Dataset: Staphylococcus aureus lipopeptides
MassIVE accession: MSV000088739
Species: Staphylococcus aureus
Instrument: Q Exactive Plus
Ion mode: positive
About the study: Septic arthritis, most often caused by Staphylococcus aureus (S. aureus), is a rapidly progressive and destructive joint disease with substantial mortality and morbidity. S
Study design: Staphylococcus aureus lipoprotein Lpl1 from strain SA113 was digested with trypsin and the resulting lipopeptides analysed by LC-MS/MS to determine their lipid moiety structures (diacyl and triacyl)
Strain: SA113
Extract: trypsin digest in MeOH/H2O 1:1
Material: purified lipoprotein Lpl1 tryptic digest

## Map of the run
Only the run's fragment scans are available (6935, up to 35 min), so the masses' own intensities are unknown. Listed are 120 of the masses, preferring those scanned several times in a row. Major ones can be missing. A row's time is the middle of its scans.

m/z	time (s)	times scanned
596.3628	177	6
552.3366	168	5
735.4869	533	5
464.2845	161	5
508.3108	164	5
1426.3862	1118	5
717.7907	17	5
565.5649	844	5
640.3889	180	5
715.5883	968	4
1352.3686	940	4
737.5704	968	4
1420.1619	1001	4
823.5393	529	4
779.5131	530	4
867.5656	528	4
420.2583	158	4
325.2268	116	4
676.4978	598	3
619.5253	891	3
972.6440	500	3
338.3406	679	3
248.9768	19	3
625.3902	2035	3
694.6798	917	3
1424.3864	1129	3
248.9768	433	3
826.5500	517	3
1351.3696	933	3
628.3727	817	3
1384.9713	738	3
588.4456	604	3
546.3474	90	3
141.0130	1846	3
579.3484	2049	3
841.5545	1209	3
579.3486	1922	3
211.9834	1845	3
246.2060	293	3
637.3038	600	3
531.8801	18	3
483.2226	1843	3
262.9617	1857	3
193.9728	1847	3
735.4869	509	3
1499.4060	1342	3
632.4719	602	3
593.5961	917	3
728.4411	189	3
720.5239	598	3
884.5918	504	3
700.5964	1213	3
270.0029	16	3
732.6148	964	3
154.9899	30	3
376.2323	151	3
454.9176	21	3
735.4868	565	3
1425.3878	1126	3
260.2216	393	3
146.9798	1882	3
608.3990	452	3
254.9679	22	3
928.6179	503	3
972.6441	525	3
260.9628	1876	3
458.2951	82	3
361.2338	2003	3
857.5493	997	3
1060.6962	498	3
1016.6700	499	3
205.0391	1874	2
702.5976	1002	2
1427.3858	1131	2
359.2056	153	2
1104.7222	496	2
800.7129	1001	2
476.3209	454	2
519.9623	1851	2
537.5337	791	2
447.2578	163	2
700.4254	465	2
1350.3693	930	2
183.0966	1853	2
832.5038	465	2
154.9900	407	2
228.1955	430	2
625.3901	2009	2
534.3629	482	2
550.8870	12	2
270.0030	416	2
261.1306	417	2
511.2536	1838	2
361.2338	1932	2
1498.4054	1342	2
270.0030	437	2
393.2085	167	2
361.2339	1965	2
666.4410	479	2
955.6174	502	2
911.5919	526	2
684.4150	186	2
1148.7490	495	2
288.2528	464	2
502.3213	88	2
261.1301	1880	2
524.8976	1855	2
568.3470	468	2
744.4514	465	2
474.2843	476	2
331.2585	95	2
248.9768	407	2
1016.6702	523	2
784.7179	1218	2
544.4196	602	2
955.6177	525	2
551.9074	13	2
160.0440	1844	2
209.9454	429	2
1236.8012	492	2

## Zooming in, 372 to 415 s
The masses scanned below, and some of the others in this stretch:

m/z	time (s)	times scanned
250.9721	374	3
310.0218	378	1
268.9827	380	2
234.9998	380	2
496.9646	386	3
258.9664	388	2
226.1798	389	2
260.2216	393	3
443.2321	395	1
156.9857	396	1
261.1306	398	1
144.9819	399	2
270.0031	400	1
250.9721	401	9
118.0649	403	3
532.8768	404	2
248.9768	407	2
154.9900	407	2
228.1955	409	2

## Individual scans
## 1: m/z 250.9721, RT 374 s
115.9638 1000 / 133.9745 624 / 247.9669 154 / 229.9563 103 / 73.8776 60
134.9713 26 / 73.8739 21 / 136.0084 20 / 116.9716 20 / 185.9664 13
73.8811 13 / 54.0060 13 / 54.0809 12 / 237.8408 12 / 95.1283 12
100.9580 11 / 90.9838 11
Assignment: Likely inorganic or metal-containing ion. Confidence 0.80.

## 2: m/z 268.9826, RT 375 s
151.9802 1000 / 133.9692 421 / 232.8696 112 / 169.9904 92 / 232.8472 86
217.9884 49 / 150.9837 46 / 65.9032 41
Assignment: Likely inorganic or metal-containing ion. Confidence 0.80.

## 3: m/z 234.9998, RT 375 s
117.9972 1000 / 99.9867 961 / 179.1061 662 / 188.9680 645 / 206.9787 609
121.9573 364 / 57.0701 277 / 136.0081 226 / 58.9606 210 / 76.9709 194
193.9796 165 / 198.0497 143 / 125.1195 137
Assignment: Likely inorganic or metal-containing ion. Confidence 0.80.

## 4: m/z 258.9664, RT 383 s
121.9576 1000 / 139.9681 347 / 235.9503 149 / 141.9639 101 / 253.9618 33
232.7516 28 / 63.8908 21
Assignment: Likely inorganic or metal-containing ion. Confidence 0.80.

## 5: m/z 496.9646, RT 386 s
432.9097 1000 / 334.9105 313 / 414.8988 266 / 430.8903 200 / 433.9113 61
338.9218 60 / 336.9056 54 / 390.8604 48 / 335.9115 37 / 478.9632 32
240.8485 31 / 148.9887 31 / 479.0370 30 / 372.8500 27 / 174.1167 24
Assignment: Likely inorganic or metal-containing ion. Confidence 0.80.

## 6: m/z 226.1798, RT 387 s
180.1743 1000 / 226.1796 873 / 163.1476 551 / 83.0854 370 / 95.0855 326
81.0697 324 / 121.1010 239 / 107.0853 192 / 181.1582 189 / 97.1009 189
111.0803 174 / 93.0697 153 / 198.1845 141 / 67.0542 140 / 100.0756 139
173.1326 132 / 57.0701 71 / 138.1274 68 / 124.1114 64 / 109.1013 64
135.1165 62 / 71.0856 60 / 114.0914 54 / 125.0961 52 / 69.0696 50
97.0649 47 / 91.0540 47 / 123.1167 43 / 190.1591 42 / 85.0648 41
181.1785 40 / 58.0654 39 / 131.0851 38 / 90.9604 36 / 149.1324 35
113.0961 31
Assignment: Assigned ions: 180.1743 C12H22N+, 163.1476 C12H19+, 95.0855 C7H11+, 83.0854 C6H11+. Level 3: related to the [M+H-H2O]+ ion of Brassylic acid, O=C(O)CCCCCCCCCCCC(=O)O, with +HN -O (-0.9840 Da). That gives C13H24NO2+. The formula is firmer than the structure.

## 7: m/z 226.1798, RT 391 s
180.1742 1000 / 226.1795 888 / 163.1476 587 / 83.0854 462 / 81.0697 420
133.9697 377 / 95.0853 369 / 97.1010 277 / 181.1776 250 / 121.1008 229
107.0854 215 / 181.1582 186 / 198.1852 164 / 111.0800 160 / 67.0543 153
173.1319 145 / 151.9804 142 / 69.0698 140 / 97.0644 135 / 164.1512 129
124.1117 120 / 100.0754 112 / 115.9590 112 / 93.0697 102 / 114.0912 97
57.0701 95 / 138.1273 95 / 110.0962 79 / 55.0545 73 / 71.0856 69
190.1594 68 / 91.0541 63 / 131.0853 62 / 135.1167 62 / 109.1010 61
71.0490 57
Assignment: The ion is C13H24NO2+. Confidence 1.00.
Possible structures (probability): 9% 13-amino-13-oxotridecanoic acid, NC(=O)CCCCCCCCCCCC(=O)O as [M+H-H2O]+ (in silico); 3% azacyclotetradecane-2,14-dione, O=C1CCCCCCCCCCCC(=O)N1 as [M+H]+; 3% 12-(methylamino)-12-oxododecanoic acid, CNC(=O)CCCCCCCCCCC(=O)O as [M+H-H2O]+; 85% not listed

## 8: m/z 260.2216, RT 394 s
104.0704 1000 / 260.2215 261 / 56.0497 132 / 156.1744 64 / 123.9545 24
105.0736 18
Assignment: Ion formula probably C14H30NO3+. Confidence 0.54.
Possible structures for C14H29NO3 [M+H]+ (probability): 13% [4-(hydroxymethyl)-2-nonyl-1,3-oxazolidin-4-yl]methanol, CCCCCCCCCC1NC(CO)(CO)CO1; 5% CCCCCC(CCC)C1NC(CO)(CO)CO1; 82% not listed

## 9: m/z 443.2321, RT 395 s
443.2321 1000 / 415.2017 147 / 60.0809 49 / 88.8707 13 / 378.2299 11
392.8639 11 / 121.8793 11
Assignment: Mass differences fit C2H4 to 415.2017. Ion formula probably C28H31N2O3+.

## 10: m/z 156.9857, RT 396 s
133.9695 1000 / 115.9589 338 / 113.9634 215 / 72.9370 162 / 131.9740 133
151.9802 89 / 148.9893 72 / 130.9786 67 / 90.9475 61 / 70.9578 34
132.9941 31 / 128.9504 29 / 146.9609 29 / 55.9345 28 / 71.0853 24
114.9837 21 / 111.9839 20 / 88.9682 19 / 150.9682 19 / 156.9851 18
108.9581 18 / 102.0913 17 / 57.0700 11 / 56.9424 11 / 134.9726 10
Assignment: Likely inorganic or metal-containing ion. Confidence 0.80.

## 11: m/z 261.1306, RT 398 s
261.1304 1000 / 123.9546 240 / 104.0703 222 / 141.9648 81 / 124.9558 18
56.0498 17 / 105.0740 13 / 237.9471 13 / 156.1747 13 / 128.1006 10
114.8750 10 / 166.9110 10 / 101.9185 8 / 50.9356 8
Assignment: Low-mass fragments fit 104.0703 C4H10NO2+, 56.0498 C3H6N+.

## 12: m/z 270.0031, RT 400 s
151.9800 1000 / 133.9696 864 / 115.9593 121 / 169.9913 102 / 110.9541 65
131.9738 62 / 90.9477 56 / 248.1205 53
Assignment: Likely inorganic or metal-containing ion. Confidence 0.80.

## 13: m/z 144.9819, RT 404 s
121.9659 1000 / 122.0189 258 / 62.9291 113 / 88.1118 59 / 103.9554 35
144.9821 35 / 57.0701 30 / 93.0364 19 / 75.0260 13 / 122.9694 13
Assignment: Likely inorganic or metal-containing ion. Confidence 0.80.

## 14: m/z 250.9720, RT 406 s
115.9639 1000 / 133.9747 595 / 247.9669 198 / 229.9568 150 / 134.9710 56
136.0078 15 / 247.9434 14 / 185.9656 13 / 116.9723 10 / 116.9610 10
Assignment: Likely inorganic or metal-containing ion. Confidence 0.80.

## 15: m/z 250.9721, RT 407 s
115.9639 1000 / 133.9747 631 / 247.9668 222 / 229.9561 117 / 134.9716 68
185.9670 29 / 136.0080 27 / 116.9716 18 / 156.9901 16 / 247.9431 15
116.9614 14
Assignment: Likely inorganic or metal-containing ion. Confidence 0.80.

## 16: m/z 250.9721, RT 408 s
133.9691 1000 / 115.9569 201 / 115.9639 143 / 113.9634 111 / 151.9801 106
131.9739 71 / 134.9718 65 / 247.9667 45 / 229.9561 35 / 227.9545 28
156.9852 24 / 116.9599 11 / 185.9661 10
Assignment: Likely inorganic or metal-containing ion. Confidence 0.80.

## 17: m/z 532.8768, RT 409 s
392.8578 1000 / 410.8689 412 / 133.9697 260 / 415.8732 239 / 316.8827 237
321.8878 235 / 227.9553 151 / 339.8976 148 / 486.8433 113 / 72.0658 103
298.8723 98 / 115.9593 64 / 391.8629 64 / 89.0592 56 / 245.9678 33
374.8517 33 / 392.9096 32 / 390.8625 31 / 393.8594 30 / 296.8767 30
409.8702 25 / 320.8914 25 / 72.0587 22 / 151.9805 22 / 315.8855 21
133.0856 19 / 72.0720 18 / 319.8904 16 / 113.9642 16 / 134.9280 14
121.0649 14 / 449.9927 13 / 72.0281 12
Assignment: Likely inorganic or metal-containing ion. Confidence 0.80.

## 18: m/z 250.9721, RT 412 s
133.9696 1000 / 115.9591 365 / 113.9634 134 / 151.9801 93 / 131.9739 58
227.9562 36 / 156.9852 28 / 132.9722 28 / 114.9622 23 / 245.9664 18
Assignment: Likely inorganic or metal-containing ion. Confidence 0.80.

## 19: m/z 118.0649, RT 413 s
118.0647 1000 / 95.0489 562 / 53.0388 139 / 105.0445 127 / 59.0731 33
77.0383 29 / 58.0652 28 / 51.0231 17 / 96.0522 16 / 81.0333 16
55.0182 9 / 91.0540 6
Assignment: Ion formula probably C8H8N+.

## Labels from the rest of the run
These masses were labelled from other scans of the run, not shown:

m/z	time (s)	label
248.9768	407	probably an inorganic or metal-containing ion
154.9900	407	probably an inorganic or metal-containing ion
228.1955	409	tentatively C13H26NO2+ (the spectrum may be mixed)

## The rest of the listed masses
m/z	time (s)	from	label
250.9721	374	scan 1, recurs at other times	probably an inorganic or metal-containing ion (perhaps background, or a peak's tail)
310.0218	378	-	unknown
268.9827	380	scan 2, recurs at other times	probably an inorganic or metal-containing ion (perhaps background, or a peak's tail)
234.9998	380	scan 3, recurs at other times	probably an inorganic or metal-containing ion (perhaps background, or a peak's tail)
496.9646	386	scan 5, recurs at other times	probably an inorganic or metal-containing ion (perhaps background, or a peak's tail)
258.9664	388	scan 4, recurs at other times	probably an inorganic or metal-containing ion (perhaps background, or a peak's tail)
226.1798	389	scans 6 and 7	C13H24NO2+
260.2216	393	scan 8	tentatively C14H30NO3+
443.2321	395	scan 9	tentatively C28H31N2O3+
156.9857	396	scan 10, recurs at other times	probably an inorganic or metal-containing ion (perhaps background, or a peak's tail)
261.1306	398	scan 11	unknown
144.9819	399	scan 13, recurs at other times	probably an inorganic or metal-containing ion (perhaps background, or a peak's tail)
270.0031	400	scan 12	probably an inorganic or metal-containing ion
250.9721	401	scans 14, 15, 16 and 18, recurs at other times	probably an inorganic or metal-containing ion (perhaps background, or a peak's tail)
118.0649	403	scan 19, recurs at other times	tentatively C8H8N+ (perhaps background, or a peak's tail)
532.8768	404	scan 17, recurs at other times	probably an inorganic or metal-containing ion (perhaps background, or a peak's tail)